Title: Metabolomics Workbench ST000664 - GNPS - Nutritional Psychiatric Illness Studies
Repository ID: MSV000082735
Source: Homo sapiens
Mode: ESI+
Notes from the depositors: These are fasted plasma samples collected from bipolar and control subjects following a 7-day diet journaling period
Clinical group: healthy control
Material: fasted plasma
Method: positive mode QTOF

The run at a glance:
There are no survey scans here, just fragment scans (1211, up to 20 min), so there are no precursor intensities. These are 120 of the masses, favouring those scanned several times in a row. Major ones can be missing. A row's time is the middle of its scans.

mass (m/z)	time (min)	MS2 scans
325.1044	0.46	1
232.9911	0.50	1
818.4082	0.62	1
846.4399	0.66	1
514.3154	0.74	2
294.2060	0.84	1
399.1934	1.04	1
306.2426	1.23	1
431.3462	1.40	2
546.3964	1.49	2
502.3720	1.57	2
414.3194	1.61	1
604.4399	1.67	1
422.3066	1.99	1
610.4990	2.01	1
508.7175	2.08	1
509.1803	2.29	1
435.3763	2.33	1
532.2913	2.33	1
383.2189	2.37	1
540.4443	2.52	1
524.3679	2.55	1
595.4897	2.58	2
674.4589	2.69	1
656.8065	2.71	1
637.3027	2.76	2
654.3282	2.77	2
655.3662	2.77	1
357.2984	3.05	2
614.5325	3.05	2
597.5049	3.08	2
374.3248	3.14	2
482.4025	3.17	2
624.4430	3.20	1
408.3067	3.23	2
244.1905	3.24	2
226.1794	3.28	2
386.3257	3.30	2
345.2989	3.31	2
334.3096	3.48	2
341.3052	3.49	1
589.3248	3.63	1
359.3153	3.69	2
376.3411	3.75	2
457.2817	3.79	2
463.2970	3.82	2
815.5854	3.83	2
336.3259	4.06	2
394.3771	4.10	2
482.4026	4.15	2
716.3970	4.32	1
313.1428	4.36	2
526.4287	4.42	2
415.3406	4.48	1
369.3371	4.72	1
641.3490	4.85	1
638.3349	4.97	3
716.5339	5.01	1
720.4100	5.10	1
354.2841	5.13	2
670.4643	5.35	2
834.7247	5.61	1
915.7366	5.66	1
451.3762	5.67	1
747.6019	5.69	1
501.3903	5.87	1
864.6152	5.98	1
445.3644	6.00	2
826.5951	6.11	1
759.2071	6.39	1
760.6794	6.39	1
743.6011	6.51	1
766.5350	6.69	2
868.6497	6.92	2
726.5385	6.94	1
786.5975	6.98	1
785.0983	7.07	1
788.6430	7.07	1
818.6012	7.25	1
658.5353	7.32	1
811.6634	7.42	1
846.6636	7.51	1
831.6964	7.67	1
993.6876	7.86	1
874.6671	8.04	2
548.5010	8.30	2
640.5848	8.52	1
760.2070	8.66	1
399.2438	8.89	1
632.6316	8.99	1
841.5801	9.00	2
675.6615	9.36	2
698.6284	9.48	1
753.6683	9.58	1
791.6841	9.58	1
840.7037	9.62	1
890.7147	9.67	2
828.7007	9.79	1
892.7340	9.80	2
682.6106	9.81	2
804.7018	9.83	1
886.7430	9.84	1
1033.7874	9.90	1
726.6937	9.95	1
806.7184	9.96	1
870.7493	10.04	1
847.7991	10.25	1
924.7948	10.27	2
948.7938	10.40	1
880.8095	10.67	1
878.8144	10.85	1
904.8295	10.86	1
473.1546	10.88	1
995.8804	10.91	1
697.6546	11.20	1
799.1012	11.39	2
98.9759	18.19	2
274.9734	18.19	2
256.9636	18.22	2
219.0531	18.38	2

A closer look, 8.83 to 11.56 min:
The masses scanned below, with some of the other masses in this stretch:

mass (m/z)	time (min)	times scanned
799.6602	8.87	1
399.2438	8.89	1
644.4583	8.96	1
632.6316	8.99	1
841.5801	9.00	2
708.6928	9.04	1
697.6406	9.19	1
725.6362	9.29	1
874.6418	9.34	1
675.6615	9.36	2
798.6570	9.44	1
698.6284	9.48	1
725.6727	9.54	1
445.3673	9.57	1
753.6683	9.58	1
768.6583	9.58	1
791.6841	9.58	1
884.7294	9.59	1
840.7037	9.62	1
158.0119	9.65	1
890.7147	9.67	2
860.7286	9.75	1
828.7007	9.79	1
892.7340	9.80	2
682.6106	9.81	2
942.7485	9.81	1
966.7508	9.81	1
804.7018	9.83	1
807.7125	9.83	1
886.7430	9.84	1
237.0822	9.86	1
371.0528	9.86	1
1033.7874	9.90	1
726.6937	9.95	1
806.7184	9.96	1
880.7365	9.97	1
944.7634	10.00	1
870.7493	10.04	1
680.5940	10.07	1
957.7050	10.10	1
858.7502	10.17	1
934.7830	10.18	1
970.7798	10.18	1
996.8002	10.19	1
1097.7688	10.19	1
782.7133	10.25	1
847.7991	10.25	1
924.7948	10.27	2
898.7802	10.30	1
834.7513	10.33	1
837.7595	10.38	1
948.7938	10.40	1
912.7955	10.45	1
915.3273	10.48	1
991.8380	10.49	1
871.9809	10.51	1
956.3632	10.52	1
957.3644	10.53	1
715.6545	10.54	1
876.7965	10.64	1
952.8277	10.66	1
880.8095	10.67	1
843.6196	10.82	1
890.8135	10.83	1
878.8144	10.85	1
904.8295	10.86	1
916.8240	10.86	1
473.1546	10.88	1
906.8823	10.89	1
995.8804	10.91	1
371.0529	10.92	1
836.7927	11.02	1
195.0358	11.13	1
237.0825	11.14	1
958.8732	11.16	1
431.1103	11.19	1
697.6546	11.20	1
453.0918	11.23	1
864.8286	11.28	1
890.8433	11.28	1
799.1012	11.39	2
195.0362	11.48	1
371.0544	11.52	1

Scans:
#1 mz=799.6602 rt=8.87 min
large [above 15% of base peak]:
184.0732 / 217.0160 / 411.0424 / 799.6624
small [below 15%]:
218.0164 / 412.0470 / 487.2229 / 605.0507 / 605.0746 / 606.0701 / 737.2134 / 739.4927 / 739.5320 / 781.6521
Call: sphingomyelin; SM 41:2;O2; C46H91N2O6P; [M+H]+. Sum composition; the individual chains are not resolved.
Peak formulas, by exact mass: 184.0732 = C5H15NO4P+; 781.6521 = C46H90N2O5P+; 799.6624 = C46H92N2O6P+ precursor

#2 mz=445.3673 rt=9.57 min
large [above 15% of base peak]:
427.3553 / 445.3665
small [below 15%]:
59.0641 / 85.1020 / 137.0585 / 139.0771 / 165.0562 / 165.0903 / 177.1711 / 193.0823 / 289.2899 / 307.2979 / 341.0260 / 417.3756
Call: Best ion formula, uncertain: C29H49O3+. This scan alone may not settle the call.

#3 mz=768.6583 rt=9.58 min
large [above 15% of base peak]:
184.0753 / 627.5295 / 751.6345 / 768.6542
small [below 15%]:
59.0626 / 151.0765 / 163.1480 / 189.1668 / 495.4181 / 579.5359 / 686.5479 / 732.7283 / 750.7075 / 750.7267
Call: Neutral losses: NH3 to 751.6345. By mass alone: 163.1480 C12H19+.

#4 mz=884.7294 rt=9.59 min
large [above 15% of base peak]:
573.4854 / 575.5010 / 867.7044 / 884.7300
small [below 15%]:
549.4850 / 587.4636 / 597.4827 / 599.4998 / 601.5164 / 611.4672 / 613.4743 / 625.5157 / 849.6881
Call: Best ion formula, uncertain: C55H98NO7+.
Peak formulas, by exact mass: 549.4850 = C35H65O4+; 573.4854 = C37H65O4+; 575.5010 = C37H67O4+; 599.4998 = C39H67O4+; 601.5164 = C39H69O4+; 625.5157 = C41H69O4+; 867.7044 = C55H95O7+; 884.7300 = C55H98NO7+ precursor

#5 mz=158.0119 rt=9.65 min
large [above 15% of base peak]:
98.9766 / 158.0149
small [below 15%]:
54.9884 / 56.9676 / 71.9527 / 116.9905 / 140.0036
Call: Likely inorganic or metal-containing ion. (p = 0.80)

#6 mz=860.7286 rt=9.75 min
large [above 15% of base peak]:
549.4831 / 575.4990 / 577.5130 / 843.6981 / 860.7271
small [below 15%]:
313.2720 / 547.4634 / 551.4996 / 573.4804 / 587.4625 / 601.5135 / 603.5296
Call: Ion C53H98NO7+, likely [M+NH4]+ of C53H94O7; structure open.

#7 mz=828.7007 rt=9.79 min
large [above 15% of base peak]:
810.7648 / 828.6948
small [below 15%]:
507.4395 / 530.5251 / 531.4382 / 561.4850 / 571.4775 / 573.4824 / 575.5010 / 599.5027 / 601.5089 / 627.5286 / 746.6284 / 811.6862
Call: Lipid: TG 49:5 (C52H90O6, [M+NH4]+).
Peak formulas, by exact mass: 507.4395 = C32H59O4+; 531.4382 = C34H59O4+; 561.4850 = C36H65O4+; 575.5010 = C37H67O4+; 599.5027 = C39H67O4+; 601.5089 = C38H67NO4+•; 746.6284 = C46H84NO6+; 811.6862 = C52H91O6+

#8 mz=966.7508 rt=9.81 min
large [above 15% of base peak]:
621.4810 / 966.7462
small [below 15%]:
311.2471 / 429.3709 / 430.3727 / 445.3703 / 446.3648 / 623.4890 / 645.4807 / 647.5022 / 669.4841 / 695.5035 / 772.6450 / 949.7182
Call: Best ion formula, uncertain: C63H100NO6+.

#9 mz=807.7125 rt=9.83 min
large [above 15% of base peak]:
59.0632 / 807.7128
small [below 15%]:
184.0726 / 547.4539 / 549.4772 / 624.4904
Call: Best ion formula, uncertain: C49H95N2O6+. Another ion of the same compound would help confirm this.

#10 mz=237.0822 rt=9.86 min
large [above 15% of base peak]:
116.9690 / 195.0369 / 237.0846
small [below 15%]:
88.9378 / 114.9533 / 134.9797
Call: Likely inorganic or metal-containing ion. (p = 0.93)

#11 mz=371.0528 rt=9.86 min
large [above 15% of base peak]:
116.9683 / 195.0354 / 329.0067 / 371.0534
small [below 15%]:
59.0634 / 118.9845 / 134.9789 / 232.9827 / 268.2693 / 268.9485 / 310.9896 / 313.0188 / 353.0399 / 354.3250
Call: Likely metal adduct ion. (p = 0.78)

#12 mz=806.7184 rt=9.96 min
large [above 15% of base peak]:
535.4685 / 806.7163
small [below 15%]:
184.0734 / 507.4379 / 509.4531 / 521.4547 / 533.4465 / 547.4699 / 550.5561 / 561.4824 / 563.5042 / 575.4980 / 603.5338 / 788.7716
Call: The ion is best explained as C50H96NO6+.
Peak formulas, by exact mass: 507.4379 = C32H59O4+; 509.4531 = C32H61O4+; 521.4547 = C33H61O4+; 533.4465 = C33H59NO4+•; 535.4685 = C34H63O4+; 547.4699 = C35H63O4+; 550.5561 = C36H72NO2+; 563.5042 = C36H67O4+; 603.5338 = C39H71O4+; 806.7163 = C50H96NO6+ precursor

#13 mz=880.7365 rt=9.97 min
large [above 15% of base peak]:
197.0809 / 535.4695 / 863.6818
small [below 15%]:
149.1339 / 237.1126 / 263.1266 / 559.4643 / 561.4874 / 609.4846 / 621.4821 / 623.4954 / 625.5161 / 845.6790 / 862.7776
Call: triacylglycerol; TG 53:7; C56H94O6; [M+NH4]+. Sum composition; the individual chains are not resolved.
Peak formulas, by exact mass: 197.0809 = C10H13O4+; 237.1126 = C13H17O4+; 263.1266 = C15H19O4+; 535.4695 = C34H63O4+; 561.4874 = C36H65O4+; 609.4846 = C40H65O4+; 625.5161 = C41H69O4+

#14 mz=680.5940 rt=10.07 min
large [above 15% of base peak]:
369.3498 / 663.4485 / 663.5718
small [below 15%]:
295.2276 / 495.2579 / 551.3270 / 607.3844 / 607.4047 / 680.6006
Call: Ion C45H78NO3+, likely [M+NH4]+ of C45H74O3; structure open. (p = 1.00).
Peak formulas, by exact mass: 295.2276 = C18H31O3+; 369.3498 = C27H45+; 663.5718 = C45H75O3+; 680.6006 = C45H78NO3+ precursor

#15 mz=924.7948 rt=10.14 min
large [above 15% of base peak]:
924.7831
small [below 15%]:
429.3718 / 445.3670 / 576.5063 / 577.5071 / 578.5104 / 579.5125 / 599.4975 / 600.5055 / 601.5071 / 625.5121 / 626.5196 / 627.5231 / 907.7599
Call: Best ion formula, uncertain: C59H106NO6+. (p = 0.76).
Peak formulas, by exact mass: 429.3718 = C29H49O2+; 445.3670 = C29H49O3+; 577.5071 = C36H67NO4+•; 578.5104 = C36H68NO4+; 579.5125 = C40H67O2+; 601.5071 = C38H67NO4+•; 627.5231 = C40H69NO4+•

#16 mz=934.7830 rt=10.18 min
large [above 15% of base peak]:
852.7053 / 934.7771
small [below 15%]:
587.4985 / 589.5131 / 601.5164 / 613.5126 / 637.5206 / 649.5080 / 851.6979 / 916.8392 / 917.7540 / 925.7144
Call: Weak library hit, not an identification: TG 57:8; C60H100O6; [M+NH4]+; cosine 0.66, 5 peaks. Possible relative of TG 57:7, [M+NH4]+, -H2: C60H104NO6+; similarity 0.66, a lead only.

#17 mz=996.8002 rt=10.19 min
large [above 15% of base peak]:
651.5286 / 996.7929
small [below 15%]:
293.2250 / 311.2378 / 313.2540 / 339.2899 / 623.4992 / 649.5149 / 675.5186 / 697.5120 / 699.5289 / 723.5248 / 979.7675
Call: [M+NH4]+ of TG 62:12, C65H102O6 (rule-based lipid annotation).
Peak formulas, by exact mass: 311.2378 = C22H31O+; 313.2540 = C22H33O+; 339.2899 = C21H39O3+; 623.4992 = C41H67O4+; 649.5149 = C43H69O4+; 979.7675 = C65H103O6+; 996.7929 = C65H106NO6+ precursor

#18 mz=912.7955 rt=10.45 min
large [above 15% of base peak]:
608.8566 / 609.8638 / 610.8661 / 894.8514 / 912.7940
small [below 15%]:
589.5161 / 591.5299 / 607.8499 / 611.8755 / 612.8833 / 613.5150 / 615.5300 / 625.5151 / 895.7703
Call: [M+NH4]+ of TG 55:5, C58H102O6 (rule-based lipid annotation).
Peak formulas, by exact mass: 589.5161 = C38H69O4+; 613.5150 = C40H69O4+; 615.5300 = C40H71O4+; 625.5151 = C41H69O4+; 895.7703 = C58H103O6+; 912.7940 = C58H106NO6+ precursor

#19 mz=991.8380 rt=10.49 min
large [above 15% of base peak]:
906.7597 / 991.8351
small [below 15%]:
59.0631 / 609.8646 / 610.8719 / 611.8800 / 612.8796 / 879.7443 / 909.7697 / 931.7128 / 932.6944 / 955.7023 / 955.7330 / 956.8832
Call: Best ion formula, uncertain: C63H111N2O6+. Another ion of the same compound would help confirm this.

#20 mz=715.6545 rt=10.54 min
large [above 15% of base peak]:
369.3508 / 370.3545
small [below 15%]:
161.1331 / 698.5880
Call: Ranked ion formulas (unconfirmed): C42H87N2O6+ 0.22.

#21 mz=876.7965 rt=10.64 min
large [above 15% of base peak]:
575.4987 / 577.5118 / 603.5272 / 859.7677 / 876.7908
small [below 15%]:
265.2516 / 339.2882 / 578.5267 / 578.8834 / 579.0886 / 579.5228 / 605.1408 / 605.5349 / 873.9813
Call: The ion is C55H106NO6+. This scan alone may not settle the call.

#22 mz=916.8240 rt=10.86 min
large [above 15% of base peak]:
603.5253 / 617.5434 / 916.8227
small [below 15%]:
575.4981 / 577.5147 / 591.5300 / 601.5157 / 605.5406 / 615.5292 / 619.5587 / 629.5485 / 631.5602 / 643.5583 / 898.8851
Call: Precursor ion composition C58H110NO6+; no structure assigned.
Peak formulas, by exact mass: 577.5147 = C37H69O4+; 601.5157 = C39H69O4+; 603.5253 = C38H69NO4+•; 605.5406 = C38H71NO4+•; 629.5485 = C41H73O4+; 916.8227 = C58H110NO6+ precursor

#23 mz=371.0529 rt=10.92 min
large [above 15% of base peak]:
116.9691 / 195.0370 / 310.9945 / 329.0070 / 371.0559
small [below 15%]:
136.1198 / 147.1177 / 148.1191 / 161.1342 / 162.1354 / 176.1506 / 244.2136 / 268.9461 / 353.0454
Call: Likely metal adduct ion. This scan alone may not settle the call. (p = 0.76)

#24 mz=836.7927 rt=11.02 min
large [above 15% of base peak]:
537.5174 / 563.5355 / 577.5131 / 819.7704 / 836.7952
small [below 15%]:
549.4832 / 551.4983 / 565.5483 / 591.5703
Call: Best ion formula, uncertain: C53H104NO5+. The selected precursor is its M+2 isotope peak. (p = 0.51)

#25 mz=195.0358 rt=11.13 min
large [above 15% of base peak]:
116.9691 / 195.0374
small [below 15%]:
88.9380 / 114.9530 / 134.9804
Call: Likely inorganic or metal-containing ion. (p = 0.80)

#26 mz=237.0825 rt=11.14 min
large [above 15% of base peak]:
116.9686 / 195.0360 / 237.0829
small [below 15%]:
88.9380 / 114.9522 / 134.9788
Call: Likely inorganic or metal-containing ion. (p = 0.93)

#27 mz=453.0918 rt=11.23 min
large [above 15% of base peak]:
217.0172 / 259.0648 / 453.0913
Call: Ranked ion formulas (unconfirmed): C17H22N2NaO9S+ 0.13.

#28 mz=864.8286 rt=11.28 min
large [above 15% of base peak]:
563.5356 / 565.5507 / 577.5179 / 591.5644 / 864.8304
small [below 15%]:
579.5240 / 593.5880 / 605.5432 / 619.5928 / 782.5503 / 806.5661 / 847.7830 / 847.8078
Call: Best ion formula, uncertain: C55H108NO5+. The selected precursor is its M+2 isotope peak.

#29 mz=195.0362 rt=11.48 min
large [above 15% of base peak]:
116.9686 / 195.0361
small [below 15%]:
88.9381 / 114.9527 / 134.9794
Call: Likely inorganic or metal-containing ion. (p = 0.80)

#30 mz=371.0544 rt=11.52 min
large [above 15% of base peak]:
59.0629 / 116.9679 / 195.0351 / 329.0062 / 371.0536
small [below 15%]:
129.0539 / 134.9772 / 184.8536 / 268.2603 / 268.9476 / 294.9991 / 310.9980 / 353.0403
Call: Likely metal adduct ion. This scan alone may not settle the call. (p = 0.60)

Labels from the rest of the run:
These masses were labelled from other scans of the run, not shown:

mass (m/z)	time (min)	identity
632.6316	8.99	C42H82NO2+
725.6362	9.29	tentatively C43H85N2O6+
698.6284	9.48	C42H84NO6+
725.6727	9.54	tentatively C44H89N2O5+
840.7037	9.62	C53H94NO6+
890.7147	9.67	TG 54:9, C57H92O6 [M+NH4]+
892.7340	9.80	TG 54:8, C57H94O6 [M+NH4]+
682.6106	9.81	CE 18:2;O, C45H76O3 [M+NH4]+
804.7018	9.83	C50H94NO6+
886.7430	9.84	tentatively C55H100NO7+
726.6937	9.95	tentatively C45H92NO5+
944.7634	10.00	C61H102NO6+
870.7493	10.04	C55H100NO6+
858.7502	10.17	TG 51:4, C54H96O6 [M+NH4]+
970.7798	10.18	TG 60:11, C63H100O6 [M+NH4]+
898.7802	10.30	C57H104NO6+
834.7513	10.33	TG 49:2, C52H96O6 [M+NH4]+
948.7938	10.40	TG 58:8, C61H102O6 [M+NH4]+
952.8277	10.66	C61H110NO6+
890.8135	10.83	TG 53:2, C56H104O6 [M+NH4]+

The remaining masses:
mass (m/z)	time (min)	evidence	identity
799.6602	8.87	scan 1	SM 41:2;O2, C46H91N2O6P [M+H]+
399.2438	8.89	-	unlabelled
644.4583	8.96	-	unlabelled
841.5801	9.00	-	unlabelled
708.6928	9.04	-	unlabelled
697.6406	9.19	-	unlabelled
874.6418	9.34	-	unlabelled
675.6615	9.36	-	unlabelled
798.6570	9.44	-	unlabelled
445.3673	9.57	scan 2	tentatively C29H49O3+
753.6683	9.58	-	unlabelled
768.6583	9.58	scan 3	unlabelled
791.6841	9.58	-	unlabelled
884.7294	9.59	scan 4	tentatively C55H98NO7+
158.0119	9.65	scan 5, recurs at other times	probably an inorganic or metal-containing ion (perhaps background, or a peak's tail)
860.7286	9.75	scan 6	probably C53H94O7 [M+NH4]+
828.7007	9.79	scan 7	TG 49:5, C52H90O6 [M+NH4]+
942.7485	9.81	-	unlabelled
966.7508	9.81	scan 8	tentatively C63H100NO6+
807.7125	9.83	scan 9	tentatively C49H95N2O6+
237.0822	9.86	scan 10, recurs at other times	probably an inorganic or metal-containing ion (perhaps background, or a peak's tail)
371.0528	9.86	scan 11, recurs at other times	probably a metal adduct ion (perhaps background, or a peak's tail)
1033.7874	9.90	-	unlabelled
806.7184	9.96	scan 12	C50H96NO6+
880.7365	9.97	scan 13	TG 53:7, C56H94O6 [M+NH4]+
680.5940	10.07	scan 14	probably C45H74O3 [M+NH4]+
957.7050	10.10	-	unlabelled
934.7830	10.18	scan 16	unlabelled
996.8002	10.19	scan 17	TG 62:12, C65H102O6 [M+NH4]+
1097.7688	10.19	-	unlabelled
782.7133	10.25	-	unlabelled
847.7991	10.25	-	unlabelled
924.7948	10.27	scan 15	tentatively C59H106NO6+
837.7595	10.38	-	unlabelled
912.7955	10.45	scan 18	TG 55:5, C58H102O6 [M+NH4]+
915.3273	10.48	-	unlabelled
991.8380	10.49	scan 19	tentatively C63H111N2O6+
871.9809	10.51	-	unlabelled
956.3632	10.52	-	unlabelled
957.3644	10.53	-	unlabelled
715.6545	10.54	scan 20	unlabelled
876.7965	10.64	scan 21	probably C55H106NO6+
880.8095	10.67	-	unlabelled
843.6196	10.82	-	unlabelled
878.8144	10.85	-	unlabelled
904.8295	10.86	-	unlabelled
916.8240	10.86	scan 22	C58H110NO6+
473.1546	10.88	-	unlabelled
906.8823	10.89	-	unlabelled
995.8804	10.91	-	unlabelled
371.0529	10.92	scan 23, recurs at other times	probably a metal adduct ion (perhaps background, or a peak's tail)
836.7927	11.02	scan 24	perhaps an isotope peak of C53H104NO5+
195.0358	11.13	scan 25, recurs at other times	probably an inorganic or metal-containing ion (perhaps background, or a peak's tail)
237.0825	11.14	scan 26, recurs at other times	probably an inorganic or metal-containing ion (perhaps background, or a peak's tail)
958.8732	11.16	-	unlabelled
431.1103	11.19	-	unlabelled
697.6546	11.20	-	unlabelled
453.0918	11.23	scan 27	unlabelled
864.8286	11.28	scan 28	perhaps an isotope peak of C55H108NO5+
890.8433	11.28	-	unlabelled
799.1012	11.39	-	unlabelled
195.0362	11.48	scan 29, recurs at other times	probably an inorganic or metal-containing ion (perhaps background, or a peak's tail)
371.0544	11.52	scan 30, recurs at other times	probably a metal adduct ion (perhaps background, or a peak's tail)